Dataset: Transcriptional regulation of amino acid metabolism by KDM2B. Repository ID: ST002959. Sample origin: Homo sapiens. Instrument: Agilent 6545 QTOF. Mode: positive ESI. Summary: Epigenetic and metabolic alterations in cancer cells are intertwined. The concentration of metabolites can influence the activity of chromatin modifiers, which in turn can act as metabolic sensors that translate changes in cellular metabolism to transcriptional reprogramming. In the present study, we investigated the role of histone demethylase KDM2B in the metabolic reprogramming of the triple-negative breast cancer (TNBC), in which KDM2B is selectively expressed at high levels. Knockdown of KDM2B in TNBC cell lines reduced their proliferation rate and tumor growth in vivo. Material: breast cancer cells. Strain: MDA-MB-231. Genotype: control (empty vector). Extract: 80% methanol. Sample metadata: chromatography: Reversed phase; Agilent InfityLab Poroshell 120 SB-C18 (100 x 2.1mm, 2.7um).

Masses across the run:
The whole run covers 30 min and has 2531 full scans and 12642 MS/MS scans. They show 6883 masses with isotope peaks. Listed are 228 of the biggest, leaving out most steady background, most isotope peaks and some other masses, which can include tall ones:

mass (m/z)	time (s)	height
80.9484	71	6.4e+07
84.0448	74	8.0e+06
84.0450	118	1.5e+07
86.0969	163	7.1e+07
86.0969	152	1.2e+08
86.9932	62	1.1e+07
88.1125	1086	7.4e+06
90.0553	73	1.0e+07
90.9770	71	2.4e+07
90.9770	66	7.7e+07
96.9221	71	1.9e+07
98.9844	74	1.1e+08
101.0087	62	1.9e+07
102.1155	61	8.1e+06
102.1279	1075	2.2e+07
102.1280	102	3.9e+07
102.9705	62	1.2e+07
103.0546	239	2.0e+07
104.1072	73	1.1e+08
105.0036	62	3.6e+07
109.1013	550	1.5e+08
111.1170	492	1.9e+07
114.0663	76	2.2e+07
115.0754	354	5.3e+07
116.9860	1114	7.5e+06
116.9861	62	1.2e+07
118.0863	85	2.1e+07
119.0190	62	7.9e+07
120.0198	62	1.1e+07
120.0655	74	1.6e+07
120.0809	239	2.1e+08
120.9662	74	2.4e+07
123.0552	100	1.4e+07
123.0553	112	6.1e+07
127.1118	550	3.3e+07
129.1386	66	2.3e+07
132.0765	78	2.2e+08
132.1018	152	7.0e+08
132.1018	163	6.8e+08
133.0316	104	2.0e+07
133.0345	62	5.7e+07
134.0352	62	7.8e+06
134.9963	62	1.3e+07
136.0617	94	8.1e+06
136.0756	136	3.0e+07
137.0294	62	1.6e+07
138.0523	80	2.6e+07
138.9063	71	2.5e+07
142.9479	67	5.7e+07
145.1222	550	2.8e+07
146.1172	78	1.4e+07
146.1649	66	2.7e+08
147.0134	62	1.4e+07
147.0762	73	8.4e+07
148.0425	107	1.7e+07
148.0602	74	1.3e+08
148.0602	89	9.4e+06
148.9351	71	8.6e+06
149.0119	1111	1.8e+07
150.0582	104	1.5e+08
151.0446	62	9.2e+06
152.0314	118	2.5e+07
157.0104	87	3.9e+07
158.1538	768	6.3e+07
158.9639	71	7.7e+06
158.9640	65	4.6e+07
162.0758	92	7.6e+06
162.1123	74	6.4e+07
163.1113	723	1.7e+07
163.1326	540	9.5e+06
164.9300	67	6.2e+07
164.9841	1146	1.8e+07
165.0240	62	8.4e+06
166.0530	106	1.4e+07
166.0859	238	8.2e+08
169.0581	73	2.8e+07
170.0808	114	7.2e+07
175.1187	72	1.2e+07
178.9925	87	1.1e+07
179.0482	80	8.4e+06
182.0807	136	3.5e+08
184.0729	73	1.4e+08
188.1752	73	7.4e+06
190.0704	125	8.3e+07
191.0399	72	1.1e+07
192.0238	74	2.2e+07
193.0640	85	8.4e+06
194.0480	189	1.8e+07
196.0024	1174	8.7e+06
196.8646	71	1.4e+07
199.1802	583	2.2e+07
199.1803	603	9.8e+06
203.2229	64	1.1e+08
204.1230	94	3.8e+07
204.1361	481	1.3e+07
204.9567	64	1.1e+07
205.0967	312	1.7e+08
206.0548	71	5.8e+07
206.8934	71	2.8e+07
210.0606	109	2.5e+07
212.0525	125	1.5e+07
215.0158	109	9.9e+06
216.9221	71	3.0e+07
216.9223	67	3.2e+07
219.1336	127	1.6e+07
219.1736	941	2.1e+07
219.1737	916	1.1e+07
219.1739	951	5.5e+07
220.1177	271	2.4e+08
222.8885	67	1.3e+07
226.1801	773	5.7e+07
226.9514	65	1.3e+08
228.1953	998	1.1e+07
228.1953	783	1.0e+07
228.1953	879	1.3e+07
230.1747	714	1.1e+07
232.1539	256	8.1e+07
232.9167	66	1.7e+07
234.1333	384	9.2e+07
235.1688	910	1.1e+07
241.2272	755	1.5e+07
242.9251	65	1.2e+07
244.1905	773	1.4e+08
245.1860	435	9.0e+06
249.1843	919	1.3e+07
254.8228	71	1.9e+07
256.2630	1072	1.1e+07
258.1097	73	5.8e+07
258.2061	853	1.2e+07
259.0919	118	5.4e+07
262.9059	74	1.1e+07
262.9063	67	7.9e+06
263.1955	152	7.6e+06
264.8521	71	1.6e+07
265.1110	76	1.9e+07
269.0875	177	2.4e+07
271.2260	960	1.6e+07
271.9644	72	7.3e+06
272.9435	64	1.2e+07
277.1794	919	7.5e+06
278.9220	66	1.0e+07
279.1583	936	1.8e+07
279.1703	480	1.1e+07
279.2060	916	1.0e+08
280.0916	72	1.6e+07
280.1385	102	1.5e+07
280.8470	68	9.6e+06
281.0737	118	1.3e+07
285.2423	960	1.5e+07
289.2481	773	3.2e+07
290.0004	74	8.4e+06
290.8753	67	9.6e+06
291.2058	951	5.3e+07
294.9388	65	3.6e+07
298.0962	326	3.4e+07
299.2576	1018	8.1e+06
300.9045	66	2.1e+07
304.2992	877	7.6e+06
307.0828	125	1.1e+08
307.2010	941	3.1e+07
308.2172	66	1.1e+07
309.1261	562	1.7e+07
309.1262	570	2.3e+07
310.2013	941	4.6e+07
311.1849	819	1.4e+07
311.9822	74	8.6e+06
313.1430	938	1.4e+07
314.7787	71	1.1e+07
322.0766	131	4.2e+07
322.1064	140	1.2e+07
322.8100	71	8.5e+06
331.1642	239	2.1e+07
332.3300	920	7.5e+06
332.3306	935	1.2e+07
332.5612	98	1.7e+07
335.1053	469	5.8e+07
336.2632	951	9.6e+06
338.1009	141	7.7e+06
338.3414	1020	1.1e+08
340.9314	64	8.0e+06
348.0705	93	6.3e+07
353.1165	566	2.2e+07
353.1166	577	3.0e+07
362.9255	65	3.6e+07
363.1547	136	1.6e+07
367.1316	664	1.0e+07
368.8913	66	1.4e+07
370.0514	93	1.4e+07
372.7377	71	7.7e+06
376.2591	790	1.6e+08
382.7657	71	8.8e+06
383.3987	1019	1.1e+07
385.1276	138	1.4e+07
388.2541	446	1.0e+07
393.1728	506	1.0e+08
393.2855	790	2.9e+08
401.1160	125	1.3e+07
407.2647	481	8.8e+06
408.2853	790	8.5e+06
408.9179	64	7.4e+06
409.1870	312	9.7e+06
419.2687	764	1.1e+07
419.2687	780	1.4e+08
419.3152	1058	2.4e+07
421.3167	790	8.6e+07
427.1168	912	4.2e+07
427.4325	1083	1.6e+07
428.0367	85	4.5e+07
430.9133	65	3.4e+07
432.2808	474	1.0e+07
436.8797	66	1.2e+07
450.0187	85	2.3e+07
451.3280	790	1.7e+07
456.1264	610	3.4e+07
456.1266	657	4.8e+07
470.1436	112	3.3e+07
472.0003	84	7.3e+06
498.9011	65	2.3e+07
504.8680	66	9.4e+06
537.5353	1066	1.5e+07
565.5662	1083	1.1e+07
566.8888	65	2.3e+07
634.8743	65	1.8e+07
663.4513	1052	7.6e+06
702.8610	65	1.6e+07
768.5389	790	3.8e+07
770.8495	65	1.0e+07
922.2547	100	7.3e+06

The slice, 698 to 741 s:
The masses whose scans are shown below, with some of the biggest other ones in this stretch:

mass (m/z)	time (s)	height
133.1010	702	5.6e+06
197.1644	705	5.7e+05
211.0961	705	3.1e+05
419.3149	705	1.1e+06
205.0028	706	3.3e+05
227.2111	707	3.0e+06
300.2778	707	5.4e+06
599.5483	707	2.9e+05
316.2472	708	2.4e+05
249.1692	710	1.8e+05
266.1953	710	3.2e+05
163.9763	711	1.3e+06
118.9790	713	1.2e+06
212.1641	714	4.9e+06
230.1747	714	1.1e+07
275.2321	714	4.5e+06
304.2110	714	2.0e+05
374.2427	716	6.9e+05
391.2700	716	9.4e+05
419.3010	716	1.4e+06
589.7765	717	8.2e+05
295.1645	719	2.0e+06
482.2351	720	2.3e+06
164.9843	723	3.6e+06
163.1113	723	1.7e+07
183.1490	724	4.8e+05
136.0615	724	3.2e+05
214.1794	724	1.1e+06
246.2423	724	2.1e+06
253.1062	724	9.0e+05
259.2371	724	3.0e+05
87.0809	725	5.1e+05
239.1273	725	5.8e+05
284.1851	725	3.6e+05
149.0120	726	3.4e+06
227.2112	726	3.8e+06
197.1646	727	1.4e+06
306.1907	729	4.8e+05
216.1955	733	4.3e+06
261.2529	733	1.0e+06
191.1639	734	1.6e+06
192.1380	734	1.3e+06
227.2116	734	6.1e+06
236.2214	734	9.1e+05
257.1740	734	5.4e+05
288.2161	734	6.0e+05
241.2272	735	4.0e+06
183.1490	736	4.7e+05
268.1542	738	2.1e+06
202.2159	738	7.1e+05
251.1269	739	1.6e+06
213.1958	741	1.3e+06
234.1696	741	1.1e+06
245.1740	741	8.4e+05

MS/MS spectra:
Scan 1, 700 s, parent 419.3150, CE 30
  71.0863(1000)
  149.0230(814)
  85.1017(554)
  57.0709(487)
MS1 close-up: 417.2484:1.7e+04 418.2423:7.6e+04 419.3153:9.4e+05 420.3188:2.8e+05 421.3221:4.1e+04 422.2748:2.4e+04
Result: Small ions: 85.1017 C6H13+, 71.0863 C5H11+. No confident formula. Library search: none.

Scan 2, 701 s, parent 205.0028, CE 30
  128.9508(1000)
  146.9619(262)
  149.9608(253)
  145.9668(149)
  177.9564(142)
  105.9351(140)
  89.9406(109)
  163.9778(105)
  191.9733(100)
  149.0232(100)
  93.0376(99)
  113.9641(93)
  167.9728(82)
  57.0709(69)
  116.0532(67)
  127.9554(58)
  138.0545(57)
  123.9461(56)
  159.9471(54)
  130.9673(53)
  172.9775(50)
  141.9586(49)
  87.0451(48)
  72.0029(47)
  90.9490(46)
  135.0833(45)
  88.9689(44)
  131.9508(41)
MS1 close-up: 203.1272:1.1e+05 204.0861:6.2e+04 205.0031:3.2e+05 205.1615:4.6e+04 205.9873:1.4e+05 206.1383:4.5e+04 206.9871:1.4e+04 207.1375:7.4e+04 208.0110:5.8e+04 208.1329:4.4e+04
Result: Likely inorganic or metal-containing ion.

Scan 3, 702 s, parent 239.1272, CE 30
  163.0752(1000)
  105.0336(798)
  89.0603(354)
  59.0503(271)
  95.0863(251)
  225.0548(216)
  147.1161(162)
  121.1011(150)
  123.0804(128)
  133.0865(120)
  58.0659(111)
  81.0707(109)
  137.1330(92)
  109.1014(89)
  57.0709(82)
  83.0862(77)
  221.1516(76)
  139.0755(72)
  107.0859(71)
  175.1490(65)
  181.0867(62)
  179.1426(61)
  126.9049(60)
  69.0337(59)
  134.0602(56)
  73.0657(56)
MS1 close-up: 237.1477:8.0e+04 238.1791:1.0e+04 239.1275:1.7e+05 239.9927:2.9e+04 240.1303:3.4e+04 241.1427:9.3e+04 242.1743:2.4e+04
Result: C13H19O4+; most likely C13H18O4 as [M+H]+. No structure assigned. Likely class: Benzene and substituted derivatives.
Fragment ions: 57.0709 C4H9+ | 59.0503 C3H7O+ | 69.0337 C4H5O+ | 73.0657 C4H9O+ | 81.0707 C6H9+ | 83.0862 C6H11+ | 89.0603 C4H9O2+ | 95.0863 C7H11+ | 105.0336 C7H5O+ | 107.0859 C8H11+ | 109.1014 C8H13+ | 121.1011 C9H13+ | 123.0804 C8H11O+ | 133.0865 C6H13O3+ | 137.1330 C10H17+ | 139.0755 C8H11O2+ | 163.0752 C10H11O2+ loss of C3H8O2 | 181.0867 C10H13O3+ loss of C3H6O

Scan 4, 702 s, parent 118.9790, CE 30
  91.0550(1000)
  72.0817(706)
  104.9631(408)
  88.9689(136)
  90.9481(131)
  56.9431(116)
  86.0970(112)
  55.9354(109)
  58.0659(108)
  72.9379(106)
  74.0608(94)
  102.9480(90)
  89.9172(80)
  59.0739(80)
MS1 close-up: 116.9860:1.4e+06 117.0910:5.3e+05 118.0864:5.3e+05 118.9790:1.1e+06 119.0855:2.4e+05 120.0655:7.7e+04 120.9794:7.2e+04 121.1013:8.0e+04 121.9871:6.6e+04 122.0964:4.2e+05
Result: Likely inorganic or metal-containing ion. A better scan would help confirm this.

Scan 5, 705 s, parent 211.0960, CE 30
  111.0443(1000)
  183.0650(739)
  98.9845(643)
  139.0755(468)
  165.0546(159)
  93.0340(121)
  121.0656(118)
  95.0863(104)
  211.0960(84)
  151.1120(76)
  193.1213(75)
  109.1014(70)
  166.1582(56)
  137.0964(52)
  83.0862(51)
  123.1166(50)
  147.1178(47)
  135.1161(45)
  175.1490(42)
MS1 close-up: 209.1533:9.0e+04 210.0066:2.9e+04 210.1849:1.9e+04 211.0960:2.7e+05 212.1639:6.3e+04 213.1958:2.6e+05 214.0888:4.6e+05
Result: C11H15O4+; most likely C11H14O4 as [M+H]+. No structure assigned. Likely class: Benzene and substituted derivatives.
Fragment ions: 83.0862 C6H11+ | 93.0340 C6H5O+ | 95.0863 C7H11+ | 109.1014 C8H13+ | 111.0443 C6H7O2+ | 121.0656 C8H9O+ loss of C3H6O3 | 123.1166 C9H15+ loss of C2O4 | 137.0964 C9H13O+ loss of C2H2O3 | 139.0755 C8H11O2+ loss of C3H4O2 | 165.0546 C9H9O3+ loss of C2H6O | 183.0650 C9H11O4+ loss of C2H4 | 211.0960 C11H15O4+ precursor

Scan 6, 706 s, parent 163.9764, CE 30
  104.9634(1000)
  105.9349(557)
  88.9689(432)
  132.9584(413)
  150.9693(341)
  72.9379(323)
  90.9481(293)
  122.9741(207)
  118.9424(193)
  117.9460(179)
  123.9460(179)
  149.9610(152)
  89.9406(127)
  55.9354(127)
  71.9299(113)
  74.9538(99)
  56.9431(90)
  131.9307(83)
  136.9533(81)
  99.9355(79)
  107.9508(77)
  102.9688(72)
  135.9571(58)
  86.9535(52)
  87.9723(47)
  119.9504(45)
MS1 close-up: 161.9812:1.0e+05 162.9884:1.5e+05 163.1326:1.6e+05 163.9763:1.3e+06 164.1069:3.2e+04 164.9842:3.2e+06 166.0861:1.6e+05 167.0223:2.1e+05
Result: Likely inorganic or metal-containing ion.

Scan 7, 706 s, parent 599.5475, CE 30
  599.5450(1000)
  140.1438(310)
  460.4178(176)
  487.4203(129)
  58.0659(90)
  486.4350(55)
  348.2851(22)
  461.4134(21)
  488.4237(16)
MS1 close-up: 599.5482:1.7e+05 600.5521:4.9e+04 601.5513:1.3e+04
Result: Small ions: 140.1438 C9H18N+. Tentative formulas, best first: C39H71N2O2+, score 0.13. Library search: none.

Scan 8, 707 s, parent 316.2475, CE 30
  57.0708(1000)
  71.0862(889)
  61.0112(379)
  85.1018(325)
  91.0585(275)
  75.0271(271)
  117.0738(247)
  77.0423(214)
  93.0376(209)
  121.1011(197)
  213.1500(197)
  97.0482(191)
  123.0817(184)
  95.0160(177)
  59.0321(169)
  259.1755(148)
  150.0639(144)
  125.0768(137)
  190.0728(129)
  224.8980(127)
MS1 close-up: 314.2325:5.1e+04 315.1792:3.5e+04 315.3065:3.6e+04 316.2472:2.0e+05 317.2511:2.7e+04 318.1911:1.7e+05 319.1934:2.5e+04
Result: Tentative composition C17H34NO4+.

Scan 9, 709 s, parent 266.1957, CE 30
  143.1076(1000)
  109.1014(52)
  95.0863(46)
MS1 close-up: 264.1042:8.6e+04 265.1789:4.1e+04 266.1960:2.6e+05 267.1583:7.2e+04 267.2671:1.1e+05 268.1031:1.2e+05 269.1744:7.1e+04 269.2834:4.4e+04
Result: C12H28NO5+; most likely C12H24O5 as [M+NH4]+. No structure assigned. Likely class: Fatty Acyls.
Possible structures for C12H24O5 [M+NH4]+ (probability): 2-[2-(2-hydroxyethoxy)ethoxy]ethyl hexanoate, CCCCCC(=O)OCCOCCOCCO, p=0.45 | none of these, p=0.55
Fragment ions: 95.0863 C7H11+ | 109.1014 C8H13+ | 143.1076 C8H15O2+

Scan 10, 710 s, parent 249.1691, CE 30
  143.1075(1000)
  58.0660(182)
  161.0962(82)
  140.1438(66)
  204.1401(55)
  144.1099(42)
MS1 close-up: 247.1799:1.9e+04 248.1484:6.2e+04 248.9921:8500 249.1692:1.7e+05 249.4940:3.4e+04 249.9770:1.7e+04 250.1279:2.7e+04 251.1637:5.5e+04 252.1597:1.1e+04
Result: Comes out with scan 9, and together they fit one molecule, C12H24O5, as [M+NH4]+ there and [M+H]+ here. Likely 2-[2-(2-hydroxyethoxy)ethoxy]ethyl hexanoate, CCCCCC(=O)OCCOCCOCCO (C12H24O5, [M+H]+). Likely class: Fatty Acyls.
Possible structures for C12H24O5 [M+H]+ (probability): 2-[2-(2-hydroxyethoxy)ethoxy]ethyl hexanoate, CCCCCC(=O)OCCOCCOCCO, p=0.72 | none of these, p=0.28
Fragment ions: 143.1075 C8H15O2+ from *CCOC(=O)CCCCC | 161.0962 C11H13O+

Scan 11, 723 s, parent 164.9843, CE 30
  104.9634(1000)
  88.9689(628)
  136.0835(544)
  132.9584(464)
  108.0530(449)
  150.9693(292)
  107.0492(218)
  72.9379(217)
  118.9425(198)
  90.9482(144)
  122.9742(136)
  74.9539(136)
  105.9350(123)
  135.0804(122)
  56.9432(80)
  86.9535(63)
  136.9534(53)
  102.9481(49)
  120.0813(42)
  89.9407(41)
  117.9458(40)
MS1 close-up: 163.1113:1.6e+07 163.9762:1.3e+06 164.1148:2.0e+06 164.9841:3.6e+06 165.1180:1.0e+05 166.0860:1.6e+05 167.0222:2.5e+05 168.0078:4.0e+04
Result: Likely inorganic or metal-containing ion.

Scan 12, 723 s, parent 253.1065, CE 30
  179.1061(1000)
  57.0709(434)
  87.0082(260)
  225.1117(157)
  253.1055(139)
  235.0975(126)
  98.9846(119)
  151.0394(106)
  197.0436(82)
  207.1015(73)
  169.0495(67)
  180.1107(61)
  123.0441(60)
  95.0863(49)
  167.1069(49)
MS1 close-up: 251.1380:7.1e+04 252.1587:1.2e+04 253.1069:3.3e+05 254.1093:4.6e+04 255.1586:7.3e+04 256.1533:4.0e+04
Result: Precursor loses H2O to 235.0975. Small ions: 123.0441 C7H7O2+, 87.0082 C3H3O3+. No confident formula. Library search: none.

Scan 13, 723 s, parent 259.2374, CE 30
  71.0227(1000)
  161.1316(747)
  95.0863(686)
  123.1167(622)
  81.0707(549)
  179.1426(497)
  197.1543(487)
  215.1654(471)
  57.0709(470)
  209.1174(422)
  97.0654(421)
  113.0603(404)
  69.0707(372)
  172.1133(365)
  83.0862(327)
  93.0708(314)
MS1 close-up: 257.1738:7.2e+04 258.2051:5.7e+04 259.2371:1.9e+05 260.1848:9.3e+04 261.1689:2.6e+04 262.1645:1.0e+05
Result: Tentative composition C14H31N2O2+. A better scan would help confirm this.
Fragment ions: 57.0709 C4H9+ | 69.0707 C5H9+ | 81.0707 C6H9+ | 83.0862 C6H11+ | 93.0708 C7H9+ | 95.0863 C7H11+ | 97.0654 C6H9O+ | 113.0603 C6H9O2+ | 123.1167 C9H15+

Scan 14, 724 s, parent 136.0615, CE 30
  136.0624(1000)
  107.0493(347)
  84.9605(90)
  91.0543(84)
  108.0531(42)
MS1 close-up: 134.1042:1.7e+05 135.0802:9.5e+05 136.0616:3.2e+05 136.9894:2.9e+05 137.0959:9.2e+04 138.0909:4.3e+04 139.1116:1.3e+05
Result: Tentative composition C5H6N5+.

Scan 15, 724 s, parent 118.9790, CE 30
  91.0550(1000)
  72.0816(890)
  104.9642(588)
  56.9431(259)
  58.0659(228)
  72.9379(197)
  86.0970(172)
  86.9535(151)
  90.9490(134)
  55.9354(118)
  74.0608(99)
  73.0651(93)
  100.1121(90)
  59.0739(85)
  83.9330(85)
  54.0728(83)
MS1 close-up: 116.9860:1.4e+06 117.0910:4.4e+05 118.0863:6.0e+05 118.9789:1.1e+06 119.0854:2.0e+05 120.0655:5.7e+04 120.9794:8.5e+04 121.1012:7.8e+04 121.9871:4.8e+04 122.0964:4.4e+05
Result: Likely inorganic or metal-containing ion. A better scan would help confirm this.

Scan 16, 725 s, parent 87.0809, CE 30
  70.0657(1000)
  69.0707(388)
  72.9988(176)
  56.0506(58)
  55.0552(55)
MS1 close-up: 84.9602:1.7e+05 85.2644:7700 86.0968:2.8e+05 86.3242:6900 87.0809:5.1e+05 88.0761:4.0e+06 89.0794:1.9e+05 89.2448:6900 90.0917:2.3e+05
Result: Precursor loses H2O to 69.0707. Small ions: 69.0707 C5H9+. No confident formula. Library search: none.

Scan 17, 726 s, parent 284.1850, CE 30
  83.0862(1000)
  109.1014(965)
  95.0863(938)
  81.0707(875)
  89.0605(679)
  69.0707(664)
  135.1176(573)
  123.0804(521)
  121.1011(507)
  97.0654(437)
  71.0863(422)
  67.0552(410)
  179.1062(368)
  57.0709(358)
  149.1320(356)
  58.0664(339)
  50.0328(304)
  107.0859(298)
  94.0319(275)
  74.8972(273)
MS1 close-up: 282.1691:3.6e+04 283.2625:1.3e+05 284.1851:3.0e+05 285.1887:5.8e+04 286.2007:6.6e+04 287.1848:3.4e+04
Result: C15H26NO4+; most likely C15H22O4 as [M+NH4]+. No structure assigned.
Fragment ions: 57.0709 C4H9+ | 67.0552 C5H7+ | 69.0707 C5H9+ | 71.0863 C5H11+ | 81.0707 C6H9+ | 83.0862 C6H11+ | 95.0863 C7H11+ | 97.0654 C6H9O+ | 107.0859 C8H11+ | 109.1014 C8H13+ | 121.1011 C9H13+ | 123.0804 C8H11O+ | 135.1176 C10H15+

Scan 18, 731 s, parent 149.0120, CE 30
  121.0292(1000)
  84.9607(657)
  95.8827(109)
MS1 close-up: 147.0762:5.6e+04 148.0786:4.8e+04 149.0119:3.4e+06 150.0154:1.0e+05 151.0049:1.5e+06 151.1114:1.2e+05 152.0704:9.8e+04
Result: Likely inorganic or metal-containing ion. A better scan would help confirm this.

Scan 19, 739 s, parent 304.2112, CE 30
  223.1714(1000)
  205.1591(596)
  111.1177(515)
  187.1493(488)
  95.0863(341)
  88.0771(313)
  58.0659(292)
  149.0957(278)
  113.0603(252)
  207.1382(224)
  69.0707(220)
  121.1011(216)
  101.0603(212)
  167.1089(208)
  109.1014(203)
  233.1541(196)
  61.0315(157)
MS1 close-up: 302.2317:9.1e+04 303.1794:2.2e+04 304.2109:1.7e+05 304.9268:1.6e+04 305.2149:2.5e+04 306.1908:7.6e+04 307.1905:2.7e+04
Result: The ion is C15H30NO5+. A better scan would help confirm this.
Fragment ions: 69.0707 C5H9+ | 95.0863 C7H11+ | 101.0603 C5H9O2+ | 109.1014 C8H13+ | 111.1177 C8H15+ | 113.0603 C6H9O2+ | 121.1011 C9H13+ | 149.0957 C10H13O+ | 187.1493 C14H19+ | 205.1591 C14H21O+ | 207.1382 C13H19O2+ | 233.1541 C15H21O2+

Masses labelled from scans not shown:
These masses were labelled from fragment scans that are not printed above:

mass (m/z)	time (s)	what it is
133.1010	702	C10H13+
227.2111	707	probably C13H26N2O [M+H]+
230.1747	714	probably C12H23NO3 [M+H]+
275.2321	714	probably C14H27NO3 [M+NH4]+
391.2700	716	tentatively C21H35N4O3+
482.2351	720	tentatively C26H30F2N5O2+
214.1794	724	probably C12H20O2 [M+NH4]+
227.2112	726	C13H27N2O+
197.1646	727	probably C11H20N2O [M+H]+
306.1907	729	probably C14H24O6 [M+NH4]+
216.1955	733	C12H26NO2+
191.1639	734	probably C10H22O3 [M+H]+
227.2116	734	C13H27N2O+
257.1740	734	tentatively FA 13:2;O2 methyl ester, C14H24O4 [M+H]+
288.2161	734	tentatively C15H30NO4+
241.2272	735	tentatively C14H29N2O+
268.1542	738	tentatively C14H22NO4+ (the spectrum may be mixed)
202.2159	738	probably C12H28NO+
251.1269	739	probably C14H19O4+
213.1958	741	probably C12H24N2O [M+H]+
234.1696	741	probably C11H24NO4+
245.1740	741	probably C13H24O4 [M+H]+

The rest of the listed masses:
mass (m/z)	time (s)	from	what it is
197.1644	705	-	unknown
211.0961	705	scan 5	probably C11H14O4 [M+H]+
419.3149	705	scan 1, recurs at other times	unknown (perhaps background, or a peak's tail)
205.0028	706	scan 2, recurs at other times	probably an inorganic or metal-containing ion (perhaps background, or a peak's tail)
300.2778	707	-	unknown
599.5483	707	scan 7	unknown
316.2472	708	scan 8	tentatively C17H34NO4+
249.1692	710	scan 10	likely 2-[2-(2-hydroxyethoxy)ethoxy]ethyl hexanoate, C12H24O5 [M+H]+, usually a lab contaminant
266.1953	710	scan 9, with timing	probably [M+NH4]+ of the molecule that gives 249.1692 (likely 2-[2-(2-hydroxyethoxy)ethoxy]ethyl hexanoate), usually a lab contaminant
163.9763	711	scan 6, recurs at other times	probably an inorganic or metal-containing ion (perhaps background, or a peak's tail)
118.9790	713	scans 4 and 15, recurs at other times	probably an inorganic or metal-containing ion (perhaps background, or a peak's tail)
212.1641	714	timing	probably [M+H-H2O]+ of the molecule that gives 230.1747 (C12H23NO3)
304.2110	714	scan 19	probably C15H30NO5+
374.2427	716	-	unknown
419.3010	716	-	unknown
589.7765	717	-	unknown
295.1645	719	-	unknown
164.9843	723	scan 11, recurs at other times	probably an inorganic or metal-containing ion (perhaps background, or a peak's tail)
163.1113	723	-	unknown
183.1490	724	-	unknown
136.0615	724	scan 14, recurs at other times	tentatively C5H6N5+ (perhaps background, or a peak's tail)
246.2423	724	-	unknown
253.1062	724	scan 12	unknown
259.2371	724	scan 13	tentatively C14H31N2O2+
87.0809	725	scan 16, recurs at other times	unknown (perhaps background, or a peak's tail)
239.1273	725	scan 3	probably C13H18O4 [M+H]+
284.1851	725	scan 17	probably C15H22O4 [M+NH4]+
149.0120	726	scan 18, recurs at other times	probably an inorganic or metal-containing ion (perhaps background, or a peak's tail)
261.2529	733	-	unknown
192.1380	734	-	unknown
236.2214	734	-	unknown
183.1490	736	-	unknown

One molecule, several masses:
- At 710 s, 2 masses probably come from one molecule, likely 2-[2-(2-hydroxyethoxy)ethoxy]ethyl hexanoate (C12H24O5), usually a lab contaminant: 249.1692 [M+H]+ and 266.1953 [M+NH4]+.
- At 714 s, 2 masses probably come from one molecule, C12H23NO3: 230.1747 [M+H]+ and 212.1641 [M+H-H2O]+.